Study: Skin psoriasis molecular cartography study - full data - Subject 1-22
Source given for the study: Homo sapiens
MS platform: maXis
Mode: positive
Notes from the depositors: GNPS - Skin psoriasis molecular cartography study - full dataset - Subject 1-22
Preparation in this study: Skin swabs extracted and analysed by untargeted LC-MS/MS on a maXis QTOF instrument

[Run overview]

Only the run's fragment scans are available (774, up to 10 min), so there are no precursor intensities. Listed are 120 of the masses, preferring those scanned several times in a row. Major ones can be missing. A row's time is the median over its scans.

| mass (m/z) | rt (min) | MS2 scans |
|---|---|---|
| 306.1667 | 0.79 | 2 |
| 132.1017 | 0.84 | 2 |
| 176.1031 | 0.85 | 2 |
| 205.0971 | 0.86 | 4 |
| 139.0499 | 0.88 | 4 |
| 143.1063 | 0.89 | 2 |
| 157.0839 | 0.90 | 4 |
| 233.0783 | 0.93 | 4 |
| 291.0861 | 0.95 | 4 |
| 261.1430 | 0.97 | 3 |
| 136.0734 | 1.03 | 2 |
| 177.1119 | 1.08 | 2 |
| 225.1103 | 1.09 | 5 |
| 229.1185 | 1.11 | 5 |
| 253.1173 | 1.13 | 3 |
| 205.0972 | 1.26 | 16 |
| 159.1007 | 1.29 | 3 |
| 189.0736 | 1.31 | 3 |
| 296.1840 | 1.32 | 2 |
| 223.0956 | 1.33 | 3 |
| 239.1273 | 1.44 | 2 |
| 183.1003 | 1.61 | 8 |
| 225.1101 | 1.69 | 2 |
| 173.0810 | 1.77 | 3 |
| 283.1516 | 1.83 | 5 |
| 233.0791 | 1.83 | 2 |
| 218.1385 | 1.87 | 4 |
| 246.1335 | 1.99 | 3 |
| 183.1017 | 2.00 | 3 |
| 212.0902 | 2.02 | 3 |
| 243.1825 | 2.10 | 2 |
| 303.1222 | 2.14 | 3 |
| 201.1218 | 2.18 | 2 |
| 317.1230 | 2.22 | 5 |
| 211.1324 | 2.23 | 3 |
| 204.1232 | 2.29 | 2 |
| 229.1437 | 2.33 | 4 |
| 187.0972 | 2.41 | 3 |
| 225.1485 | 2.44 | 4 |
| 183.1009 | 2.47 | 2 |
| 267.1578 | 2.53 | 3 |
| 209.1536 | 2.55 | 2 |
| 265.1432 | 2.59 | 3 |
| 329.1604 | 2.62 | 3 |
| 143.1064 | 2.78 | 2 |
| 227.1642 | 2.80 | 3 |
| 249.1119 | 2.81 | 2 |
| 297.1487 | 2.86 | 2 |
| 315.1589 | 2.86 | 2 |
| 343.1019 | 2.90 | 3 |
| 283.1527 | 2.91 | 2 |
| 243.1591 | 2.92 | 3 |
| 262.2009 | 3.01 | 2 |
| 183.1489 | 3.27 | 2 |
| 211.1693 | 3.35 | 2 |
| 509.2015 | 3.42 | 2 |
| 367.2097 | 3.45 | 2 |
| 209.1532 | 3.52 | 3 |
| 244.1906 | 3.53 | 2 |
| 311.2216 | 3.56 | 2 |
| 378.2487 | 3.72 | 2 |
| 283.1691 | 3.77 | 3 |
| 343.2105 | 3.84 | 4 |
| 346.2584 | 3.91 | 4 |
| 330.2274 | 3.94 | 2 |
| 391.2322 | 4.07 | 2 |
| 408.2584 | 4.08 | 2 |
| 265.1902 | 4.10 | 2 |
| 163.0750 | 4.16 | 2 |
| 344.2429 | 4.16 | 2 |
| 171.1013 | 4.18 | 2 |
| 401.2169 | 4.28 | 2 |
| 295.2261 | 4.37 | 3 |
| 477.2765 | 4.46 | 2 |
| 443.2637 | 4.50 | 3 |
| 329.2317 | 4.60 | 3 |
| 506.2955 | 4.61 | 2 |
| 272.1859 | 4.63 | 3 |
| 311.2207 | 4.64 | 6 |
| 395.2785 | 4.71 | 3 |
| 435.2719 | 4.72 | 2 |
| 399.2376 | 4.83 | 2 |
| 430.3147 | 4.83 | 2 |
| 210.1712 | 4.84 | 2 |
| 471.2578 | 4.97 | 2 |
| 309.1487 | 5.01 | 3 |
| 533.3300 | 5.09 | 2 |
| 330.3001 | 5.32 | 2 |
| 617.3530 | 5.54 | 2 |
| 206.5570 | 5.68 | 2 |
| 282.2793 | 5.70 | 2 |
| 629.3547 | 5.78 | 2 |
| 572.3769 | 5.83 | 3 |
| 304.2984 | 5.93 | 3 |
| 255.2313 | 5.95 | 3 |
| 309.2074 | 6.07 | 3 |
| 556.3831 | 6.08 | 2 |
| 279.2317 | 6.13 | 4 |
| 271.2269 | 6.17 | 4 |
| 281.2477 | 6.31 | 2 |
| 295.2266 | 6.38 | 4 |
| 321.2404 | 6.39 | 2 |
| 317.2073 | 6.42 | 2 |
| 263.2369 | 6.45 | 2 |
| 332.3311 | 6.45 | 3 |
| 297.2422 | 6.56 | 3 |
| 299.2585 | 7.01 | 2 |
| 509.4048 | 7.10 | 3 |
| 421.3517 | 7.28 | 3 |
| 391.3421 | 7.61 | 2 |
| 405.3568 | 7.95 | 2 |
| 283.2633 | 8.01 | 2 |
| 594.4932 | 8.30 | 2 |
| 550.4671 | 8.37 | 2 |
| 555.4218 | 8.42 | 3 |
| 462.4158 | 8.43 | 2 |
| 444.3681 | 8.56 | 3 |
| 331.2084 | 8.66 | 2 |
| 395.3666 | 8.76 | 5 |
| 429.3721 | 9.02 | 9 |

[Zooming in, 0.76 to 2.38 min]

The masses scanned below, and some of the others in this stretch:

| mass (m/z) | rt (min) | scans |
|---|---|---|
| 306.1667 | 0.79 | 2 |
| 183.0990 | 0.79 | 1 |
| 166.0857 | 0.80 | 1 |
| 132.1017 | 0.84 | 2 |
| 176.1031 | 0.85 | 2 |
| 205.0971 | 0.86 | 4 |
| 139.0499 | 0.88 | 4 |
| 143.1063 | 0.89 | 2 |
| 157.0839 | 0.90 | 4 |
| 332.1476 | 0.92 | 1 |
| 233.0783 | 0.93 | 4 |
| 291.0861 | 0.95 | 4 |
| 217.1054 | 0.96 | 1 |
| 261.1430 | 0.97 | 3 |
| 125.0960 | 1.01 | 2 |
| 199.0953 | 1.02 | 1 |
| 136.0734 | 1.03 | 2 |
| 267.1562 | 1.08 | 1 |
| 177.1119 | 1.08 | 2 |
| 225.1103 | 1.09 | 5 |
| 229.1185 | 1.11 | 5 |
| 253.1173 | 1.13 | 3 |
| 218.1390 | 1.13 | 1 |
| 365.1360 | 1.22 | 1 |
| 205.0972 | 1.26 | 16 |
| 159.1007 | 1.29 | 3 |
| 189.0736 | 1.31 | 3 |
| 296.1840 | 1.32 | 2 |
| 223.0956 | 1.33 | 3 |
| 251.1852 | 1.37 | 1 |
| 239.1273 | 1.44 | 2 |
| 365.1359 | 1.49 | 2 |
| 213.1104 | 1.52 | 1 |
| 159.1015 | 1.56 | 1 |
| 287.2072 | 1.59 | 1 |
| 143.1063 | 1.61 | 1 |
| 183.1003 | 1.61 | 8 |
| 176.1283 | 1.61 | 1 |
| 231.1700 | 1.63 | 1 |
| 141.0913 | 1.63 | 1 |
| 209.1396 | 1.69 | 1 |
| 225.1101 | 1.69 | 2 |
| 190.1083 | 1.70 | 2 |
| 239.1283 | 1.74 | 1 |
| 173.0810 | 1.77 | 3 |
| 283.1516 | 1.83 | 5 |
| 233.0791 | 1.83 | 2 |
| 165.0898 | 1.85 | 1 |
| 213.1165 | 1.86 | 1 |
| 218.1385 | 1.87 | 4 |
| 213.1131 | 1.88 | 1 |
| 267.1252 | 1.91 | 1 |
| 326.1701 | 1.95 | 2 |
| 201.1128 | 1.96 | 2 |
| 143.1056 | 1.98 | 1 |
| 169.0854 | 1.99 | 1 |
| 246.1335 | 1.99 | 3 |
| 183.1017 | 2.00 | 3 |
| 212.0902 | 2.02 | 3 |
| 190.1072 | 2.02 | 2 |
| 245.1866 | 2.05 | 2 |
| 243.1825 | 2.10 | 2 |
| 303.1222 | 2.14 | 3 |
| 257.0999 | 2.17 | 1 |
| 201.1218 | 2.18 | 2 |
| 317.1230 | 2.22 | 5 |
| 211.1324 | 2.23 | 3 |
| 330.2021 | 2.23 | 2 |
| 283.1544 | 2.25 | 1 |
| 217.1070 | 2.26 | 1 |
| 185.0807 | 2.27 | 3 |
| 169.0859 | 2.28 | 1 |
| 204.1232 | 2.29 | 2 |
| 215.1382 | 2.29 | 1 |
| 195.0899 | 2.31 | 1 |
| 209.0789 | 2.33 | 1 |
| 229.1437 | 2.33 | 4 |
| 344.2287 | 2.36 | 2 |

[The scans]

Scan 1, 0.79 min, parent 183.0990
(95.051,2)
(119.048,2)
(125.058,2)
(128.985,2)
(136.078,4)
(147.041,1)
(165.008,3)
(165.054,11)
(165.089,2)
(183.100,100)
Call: Mass differences fit H2O to 165.089. Formula: undetermined. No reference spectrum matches.

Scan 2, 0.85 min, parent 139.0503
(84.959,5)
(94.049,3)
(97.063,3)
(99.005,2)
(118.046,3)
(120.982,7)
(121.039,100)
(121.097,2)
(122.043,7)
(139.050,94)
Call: Ion C6H7N2O2+, likely [M+H]+ of C6H6N2O2; structure open. A better scan would help confirm this.
Candidates for C6H6N2O2 [M+H]+, with the chance of each:
  47% Urocanic acid, O=C(O)C=Cc1cnc[nH]1
  10% 2-aminonicotinic acid, Nc1ncccc1C(=O)O
  9% Nicoxamat, O=C(NO)c1cccnc1
  34% other
Peak formulas, by exact mass:
  121.039 C6H5N2O+ (loss of H2O)
  139.050 C6H7N2O2+ precursor

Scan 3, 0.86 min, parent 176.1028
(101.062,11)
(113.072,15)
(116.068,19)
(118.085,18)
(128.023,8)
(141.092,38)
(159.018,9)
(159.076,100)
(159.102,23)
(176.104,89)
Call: Ion C6H14N3O3+, likely [M+H]+ of C6H13N3O3; structure open. Class: Carboxylic acids and derivatives. A better scan would help confirm this.
Candidates for C6H13N3O3 [M+H]+, with the chance of each:
  23% Citrulline, NC(=O)NCCCC(N)C(=O)O
  77% other
Peak formulas, by exact mass:
  113.072 C5H9N2O+ (loss of CH5NO2)
  159.076 C6H11N2O3+ (loss of NH3)
  176.104 C6H14N3O3+ precursor

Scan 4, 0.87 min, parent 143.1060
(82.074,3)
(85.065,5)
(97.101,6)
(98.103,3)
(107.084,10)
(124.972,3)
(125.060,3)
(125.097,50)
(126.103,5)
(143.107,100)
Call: Ion C8H15O2+, likely [M+H]+ of C8H14O2; structure open. A better scan would help confirm this.
Candidates for C8H14O2 [M+H]+, with the chance of each:
  13% 3-hydroxy-2,2,3-trimethylcyclopentan-1-one, CC1(O)CCC(=O)C1(C)C
  10% CCCC1CCCC(=O)O1
  6% 1,5-dimethyl-6,7-dioxabicyclo[3.2.1]octane, CC12CCCC(C)(C1)OO2
  4% gamma-Octanolactone, CCCCC1CCC(=O)O1
  67% other
Peak formulas, by exact mass:
  85.065 C5H9O+ (loss of C3H6O)
  97.101 C7H13+ (loss of CH2O2)
  107.084 C8H11+ (loss of 2 H2O)
  125.097 C8H13O+ (loss of H2O)
  143.107 C8H15O2+ precursor

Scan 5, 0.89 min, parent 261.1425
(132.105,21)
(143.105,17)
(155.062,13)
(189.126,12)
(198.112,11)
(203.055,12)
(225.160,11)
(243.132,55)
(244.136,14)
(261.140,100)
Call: Mass differences fit H2O to 243.132. Formula: undetermined. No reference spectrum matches.

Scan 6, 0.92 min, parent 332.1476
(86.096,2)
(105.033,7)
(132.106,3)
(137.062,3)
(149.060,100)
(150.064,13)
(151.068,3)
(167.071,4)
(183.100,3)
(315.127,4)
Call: Tentatively Diethylene glycol dibenzoate, O=C(OCCOCCOC(=O)c1ccccc1)c1ccccc1 (C18H18O5, [M+NH4]+). Class: Benzene and substituted derivatives.
Candidates for C18H18O5 [M+NH4]+, with the chance of each:
  62% Diethylene glycol dibenzoate, O=C(OCCOCCOC(=O)c1ccccc1)c1ccccc1
  38% other
Peak formulas, by exact mass:
  105.033 C7H5O+
  149.060 C9H9O2+

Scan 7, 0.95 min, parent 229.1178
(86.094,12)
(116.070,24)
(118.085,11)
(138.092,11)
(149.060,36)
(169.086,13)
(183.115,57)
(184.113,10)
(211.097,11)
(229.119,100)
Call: Ion C10H17N2O4+, likely [M+H]+ of C10H16N2O4; structure open.

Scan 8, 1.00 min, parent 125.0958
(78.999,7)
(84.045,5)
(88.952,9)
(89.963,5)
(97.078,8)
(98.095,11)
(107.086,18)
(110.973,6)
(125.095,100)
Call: Composition C8H13O+; not identified further.

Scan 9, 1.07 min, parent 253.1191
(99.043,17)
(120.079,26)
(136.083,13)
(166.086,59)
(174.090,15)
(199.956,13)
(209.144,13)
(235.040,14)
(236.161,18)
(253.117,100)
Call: Tentative composition C12H17N2O4+. A better scan would help confirm this.

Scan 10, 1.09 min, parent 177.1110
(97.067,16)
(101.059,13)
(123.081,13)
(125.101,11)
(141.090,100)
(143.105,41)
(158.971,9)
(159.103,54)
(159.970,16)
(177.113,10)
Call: Ion C8H17O4+, likely [M+H]+ of C8H16O4; structure open. A better scan would help confirm this.
Peak formulas, by exact mass:
  101.059 C5H9O2+ (loss of C3H8O2)
  123.081 C8H11O+ (loss of 3 H2O)
  141.090 C8H13O2+ (loss of 2 H2O)
  159.103 C8H15O3+ (loss of H2O)
  177.113 C8H17O4+ precursor

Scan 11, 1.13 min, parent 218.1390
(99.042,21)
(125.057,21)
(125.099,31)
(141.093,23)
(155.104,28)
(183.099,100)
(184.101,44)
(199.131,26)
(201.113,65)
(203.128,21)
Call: Composition C10H20NO4+; not identified further.

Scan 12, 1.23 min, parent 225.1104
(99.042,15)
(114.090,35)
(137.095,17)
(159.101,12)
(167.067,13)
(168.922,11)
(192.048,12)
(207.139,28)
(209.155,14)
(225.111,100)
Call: Tentative composition C10H18NaO4+. This spectrum alone may not be enough to confirm it.

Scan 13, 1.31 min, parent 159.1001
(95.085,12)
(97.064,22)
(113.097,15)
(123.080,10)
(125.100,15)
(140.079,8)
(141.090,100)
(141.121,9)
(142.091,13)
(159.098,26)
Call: Composition C8H15O3+; not identified further. A better scan would help confirm this.
Peak formulas, by exact mass:
  95.085 C7H11+ (loss of CH2O2 + H2O)
  97.064 C6H9O+ (loss of C2H6O2)
  113.097 C7H13O+ (loss of CH2O2)
  123.080 C8H11O+ (loss of 2 H2O)
  141.090 C8H13O2+ (loss of H2O)

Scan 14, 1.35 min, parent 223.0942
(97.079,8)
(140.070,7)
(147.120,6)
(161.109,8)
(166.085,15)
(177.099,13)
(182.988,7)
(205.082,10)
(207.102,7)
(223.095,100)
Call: Tentative composition C10H16NaO4+. A better scan would help confirm this.

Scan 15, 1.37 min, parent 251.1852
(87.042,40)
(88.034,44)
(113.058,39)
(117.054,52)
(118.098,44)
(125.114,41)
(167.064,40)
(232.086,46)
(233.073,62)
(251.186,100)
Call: Tentative composition C12H27O5+. A better scan would help confirm this.

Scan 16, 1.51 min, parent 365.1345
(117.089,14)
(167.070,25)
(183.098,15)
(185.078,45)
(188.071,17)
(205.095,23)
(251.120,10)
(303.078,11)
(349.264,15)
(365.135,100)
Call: Composition C20H22NaO5+; not identified further. This ion alone may not settle the call.

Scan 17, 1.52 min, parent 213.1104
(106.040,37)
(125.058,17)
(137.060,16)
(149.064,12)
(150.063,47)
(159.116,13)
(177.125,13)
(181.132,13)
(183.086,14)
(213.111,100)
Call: Tentative composition C11H17O4+. A better scan would help confirm this.

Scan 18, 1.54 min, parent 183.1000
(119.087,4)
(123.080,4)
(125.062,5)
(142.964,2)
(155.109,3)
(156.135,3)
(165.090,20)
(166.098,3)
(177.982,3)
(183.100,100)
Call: Mass differences fit H2O to 165.090. Tentative formulas, best first: C10H15O3+, score 0.80. Top candidate: [M+H]+ of C10H14O3. Assuming C10H15O3+: assigned ions: 165.090 C10H13O2+, 123.080 C8H11O+, 119.087 C9H11+. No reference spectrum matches.

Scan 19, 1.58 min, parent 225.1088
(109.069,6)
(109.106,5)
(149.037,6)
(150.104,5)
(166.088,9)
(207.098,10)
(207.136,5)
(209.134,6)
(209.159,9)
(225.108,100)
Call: Mass differences fit H2O to 207.098. Formula: undetermined. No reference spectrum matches.

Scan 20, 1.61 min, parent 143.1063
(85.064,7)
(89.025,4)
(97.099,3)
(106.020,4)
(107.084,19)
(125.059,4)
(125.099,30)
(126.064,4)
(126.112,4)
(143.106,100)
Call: Composition C8H15O2+; not identified further. A better scan would help confirm this.

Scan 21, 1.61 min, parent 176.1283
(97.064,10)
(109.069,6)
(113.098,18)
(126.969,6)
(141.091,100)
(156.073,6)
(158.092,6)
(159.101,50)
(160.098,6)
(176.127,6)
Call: Ion C8H18NO3+, likely [M+NH4]+ of C8H14O3; structure open. A better scan would help confirm this.
Peak formulas, by exact mass:
  97.064 C6H9O+
  141.091 C8H13O2+ (loss of H2O + NH3)
  159.101 C8H15O3+ (loss of NH3)
  160.098 C7H14NO3+ (loss of CH4)
  176.127 C8H18NO3+ precursor

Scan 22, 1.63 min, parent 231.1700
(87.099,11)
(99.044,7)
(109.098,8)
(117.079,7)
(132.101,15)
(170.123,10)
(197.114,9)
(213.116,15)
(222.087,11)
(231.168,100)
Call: Tentative composition C11H23N2O3+. A better scan would help confirm this.

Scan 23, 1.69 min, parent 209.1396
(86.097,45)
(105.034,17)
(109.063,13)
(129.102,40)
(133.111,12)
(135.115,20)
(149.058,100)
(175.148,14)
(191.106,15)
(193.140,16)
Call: Low-mass fragments fit 86.097 C5H12N+. Often a marker: 86.097 (leucine or isoleucine immonium); isomers are possible. Formula: undetermined. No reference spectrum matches.

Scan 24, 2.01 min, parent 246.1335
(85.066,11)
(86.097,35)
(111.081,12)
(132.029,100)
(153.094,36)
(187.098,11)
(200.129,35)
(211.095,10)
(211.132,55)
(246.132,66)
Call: Tentative composition C11H20NO5+. Class: Carboxylic acids and derivatives.
Peak formulas, by exact mass:
  86.097 C5H12N+
  111.081 C7H11O+
  132.029 C4H6NO4+
  200.129 C10H18NO3+ (loss of CH2O2)
  211.095 C11H15O4+ (loss of H2O + NH3)
  246.132 C11H20NO5+ precursor

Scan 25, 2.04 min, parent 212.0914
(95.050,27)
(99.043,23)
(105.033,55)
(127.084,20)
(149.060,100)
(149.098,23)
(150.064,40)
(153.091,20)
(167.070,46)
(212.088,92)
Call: Mass differences fit CH3NO to 167.070. Tentative formulas, best first: C10H14NO4+, score 0.36. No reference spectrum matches.

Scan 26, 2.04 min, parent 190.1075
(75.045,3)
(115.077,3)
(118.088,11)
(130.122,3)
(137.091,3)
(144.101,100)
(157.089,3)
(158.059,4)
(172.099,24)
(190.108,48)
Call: Composition C8H16NO4+; not identified further. Class: Carboxylic acids and derivatives. A better scan would help confirm this.
Peak formulas, by exact mass:
  144.101 C7H14NO2+ (loss of CH2O2)
  190.108 C8H16NO4+ precursor

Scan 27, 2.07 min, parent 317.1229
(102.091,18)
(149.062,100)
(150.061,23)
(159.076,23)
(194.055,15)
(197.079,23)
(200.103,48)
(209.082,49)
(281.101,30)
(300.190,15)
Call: Tentative composition C14H21O8+. A better scan would help confirm this. Some main peaks are unassigned, so the spectrum may be mixed.

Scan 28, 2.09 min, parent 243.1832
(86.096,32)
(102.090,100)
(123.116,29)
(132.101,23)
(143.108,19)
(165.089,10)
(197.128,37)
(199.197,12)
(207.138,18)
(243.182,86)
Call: Low-mass fragments fit 123.116 C9H15+, 86.096 C5H12N+. Often a marker: 86.096 (leucine or isoleucine immonium); isomers are possible. Formula: undetermined. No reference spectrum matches.

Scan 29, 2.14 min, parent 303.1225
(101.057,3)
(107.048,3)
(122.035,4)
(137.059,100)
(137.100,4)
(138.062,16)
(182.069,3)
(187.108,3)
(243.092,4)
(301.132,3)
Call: Ion C17H19O5+, likely [M+H]+ of C17H18O5; structure open. A better scan would help confirm this.
Peak formulas, by exact mass:
  137.059 C8H9O2+

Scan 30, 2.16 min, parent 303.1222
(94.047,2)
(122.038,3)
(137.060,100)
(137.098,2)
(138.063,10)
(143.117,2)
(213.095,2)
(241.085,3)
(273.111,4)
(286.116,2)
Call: Ion C17H19O5+, likely [M+H]+ of C17H18O5; structure open. A better scan would help confirm this.
Peak formulas, by exact mass:
  137.060 C8H9O2+

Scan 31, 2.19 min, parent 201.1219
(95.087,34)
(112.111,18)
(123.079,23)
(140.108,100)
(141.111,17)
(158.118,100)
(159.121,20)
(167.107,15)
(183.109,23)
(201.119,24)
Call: Composition C9H17N2O3+; not identified further. A better scan would help confirm this.

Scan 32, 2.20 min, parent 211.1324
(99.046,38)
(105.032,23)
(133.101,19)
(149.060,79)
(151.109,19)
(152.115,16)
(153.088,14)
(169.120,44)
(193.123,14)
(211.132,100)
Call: Ion C12H19O3+, likely [M+H]+ of C12H18O3; structure open.

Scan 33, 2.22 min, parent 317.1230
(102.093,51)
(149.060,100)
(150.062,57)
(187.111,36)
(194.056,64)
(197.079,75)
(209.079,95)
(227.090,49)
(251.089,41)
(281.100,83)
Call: Ion C14H21O8+, likely [M+H]+ of C14H20O8; structure open.
Peak formulas, by exact mass:
  149.060 C9H9O2+
  187.111 C13H15O+
  194.056 C10H10O4+•
  197.079 C10H13O4+
  209.079 C11H13O4+
  227.090 C11H15O5+ (loss of C3H6O3)
  281.100 C14H17O6+ (loss of 2 H2O)

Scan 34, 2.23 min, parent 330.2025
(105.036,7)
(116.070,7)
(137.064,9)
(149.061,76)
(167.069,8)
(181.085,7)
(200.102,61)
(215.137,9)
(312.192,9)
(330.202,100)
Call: Tentative composition C18H29NNaO3+. A better scan would help confirm this.

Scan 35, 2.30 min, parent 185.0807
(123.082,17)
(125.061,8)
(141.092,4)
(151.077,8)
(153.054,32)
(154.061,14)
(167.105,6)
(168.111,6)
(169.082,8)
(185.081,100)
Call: Ion C9H13O4+, likely [M+H]+ of C9H12O4; structure open.
Candidates for C9H12O4 [M+H]+, with the chance of each:
  7% 3,4,5-Trimethoxyphenol, COc1cc(O)cc(OC)c1OC
  4% COC(=O)C1=C(O)C(C)C=C(O)C1
  4% methyl 2-ethyl-5-methyl-4-oxofuran-3-carboxylate, CCC1=C(C(=O)OC)C(=O)C(C)O1
  85% other
Peak formulas, by exact mass:
  125.061 C7H9O2+ (loss of C2H4O2)
  141.092 C8H13O2+ (loss of CO2)
  153.054 C8H9O3+ (loss of CH4O)
  154.061 C8H10O3+•
  185.081 C9H13O4+ precursor

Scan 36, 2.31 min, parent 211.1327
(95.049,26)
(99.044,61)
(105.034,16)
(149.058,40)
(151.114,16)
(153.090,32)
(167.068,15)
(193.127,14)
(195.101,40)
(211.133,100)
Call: Composition C12H19O3+; not identified further.

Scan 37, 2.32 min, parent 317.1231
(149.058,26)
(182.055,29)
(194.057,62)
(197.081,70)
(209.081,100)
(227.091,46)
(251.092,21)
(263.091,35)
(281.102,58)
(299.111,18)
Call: Ion C14H21O8+, likely [M+H]+ of C14H20O8; structure open.
Peak formulas, by exact mass:
  194.057 C10H10O4+•
  197.081 C10H13O4+
  209.081 C11H13O4+
  227.091 C11H15O5+ (loss of C3H6O3)
  251.092 C13H15O5+
  263.091 C14H15O5+ (loss of 3 H2O)
  281.102 C14H17O6+ (loss of 2 H2O)
  299.111 C14H19O7+ (loss of H2O)

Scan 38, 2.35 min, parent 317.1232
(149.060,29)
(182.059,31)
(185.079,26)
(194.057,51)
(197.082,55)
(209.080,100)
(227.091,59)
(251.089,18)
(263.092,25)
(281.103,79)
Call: Ion C14H21O8+, likely [M+H]+ of C14H20O8; structure open.
Peak formulas, by exact mass:
  149.060 C9H9O2+
  182.059 C9H10O4+•
  185.079 C9H13O4+
  194.057 C10H10O4+•
  197.082 C10H13O4+
  209.080 C11H13O4+
  227.091 C11H15O5+ (loss of C3H6O3)
  251.089 C13H15O5+
  263.092 C14H15O5+ (loss of 3 H2O)
  281.103 C14H17O6+ (loss of 2 H2O)

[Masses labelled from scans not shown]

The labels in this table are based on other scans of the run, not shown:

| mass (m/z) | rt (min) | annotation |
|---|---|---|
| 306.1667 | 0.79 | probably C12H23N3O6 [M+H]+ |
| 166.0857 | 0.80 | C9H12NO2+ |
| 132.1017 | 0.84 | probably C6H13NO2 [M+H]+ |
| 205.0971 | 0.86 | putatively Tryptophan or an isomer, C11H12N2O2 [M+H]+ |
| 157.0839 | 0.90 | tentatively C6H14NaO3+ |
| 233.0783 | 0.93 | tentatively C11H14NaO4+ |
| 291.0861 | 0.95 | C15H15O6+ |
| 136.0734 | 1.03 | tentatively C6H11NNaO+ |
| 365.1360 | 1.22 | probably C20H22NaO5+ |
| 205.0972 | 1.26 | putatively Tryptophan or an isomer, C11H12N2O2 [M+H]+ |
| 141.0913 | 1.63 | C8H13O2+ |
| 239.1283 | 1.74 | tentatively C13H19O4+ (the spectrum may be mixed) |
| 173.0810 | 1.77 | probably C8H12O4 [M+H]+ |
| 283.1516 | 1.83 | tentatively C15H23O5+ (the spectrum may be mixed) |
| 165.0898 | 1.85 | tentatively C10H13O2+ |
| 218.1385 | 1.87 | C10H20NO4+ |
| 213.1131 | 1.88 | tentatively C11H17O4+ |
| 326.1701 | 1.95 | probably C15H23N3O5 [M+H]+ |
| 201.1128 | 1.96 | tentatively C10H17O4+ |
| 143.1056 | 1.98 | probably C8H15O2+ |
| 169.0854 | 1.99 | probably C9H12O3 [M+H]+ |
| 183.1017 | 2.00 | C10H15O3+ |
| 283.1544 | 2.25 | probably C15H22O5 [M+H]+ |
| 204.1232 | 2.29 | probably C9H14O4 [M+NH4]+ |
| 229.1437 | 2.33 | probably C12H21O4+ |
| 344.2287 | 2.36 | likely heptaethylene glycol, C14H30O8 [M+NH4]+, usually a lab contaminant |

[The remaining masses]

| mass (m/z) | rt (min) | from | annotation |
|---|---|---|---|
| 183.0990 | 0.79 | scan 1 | unlabelled |
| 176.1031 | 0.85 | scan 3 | probably C6H13N3O3 [M+H]+ |
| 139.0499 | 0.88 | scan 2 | probably C6H6N2O2 [M+H]+ |
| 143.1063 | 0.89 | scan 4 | probably C8H14O2 [M+H]+ |
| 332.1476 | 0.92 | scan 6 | tentatively Diethylene glycol dibenzoate, C18H18O5 [M+NH4]+, usually a lab contaminant |
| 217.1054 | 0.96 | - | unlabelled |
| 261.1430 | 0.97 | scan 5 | unlabelled |
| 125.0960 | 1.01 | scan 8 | probably C8H13O+ |
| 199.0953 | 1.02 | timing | probably [M+Na]+ of the molecule that gives 177.1119 (C8H16O4) |
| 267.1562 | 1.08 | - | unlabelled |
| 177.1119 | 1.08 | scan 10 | probably C8H16O4 [M+H]+ |
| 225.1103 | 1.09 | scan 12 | tentatively C10H18NaO4+ |
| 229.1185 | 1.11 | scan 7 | probably C10H16N2O4 [M+H]+ |
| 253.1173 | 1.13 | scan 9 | tentatively C12H17N2O4+ |
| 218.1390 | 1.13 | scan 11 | probably C10H20NO4+ |
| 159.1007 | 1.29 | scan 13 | probably C8H15O3+ |
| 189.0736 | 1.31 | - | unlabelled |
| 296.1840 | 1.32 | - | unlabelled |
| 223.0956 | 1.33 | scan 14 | tentatively C10H16NaO4+ |
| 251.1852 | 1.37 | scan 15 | tentatively C12H27O5+ |
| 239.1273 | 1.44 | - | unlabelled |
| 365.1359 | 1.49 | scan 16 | probably C20H22NaO5+ |
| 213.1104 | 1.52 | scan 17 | tentatively C11H17O4+ |
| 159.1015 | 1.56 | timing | probably [M+H]+ of the molecule that gives 176.1283 (C8H14O3) |
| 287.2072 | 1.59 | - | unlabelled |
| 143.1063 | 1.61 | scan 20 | probably C8H15O2+ |
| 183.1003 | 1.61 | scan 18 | unlabelled |
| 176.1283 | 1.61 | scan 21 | probably C8H14O3 [M+NH4]+ |
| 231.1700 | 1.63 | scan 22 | tentatively C11H23N2O3+ |
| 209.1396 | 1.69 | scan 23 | unlabelled |
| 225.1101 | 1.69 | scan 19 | unlabelled |
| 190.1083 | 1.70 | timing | probably [M+NH4]+ of the molecule that gives 173.0810 (C8H12O4) |
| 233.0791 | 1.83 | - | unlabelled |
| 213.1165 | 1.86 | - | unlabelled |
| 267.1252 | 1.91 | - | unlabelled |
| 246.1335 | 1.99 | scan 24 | tentatively C11H20NO5+ |
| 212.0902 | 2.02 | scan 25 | unlabelled |
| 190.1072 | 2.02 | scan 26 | probably C8H16NO4+ |
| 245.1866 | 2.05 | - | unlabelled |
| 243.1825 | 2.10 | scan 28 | unlabelled |
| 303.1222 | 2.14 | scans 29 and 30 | probably C17H18O5 [M+H]+ |
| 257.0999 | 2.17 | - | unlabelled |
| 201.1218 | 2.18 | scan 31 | probably C9H17N2O3+ |
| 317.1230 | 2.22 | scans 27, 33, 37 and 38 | probably C14H20O8 [M+H]+ |
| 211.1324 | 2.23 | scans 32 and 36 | probably C12H18O3 [M+H]+ |
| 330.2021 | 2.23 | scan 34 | tentatively C18H29NNaO3+ |
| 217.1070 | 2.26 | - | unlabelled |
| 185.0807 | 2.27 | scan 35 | probably C9H12O4 [M+H]+ |
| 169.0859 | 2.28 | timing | probably [M+H-H2O]+ of the molecule that gives 204.1232 (C9H14O4) |
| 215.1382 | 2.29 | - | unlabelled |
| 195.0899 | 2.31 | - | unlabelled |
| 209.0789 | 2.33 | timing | probably [M+Na]+ of the molecule that gives 204.1232 (C9H14O4) |

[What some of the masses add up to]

- At 1.08 min, 2 masses probably come from one molecule, C8H16O4: 177.1119 [M+H]+ and 199.0953 [M+Na]+.
- At 1.61 min, 2 masses probably come from one molecule, C8H14O3: 176.1283 [M+NH4]+ and 159.1015 [M+H]+.
- At 1.77 min, 2 masses probably come from one molecule, C8H12O4: 173.0810 [M+H]+ and 190.1083 [M+NH4]+.
- At 2.29 min, 3 masses probably come from one molecule, C9H14O4: 204.1232 [M+NH4]+, 209.0789 [M+Na]+ and 169.0859 [M+H-H2O]+.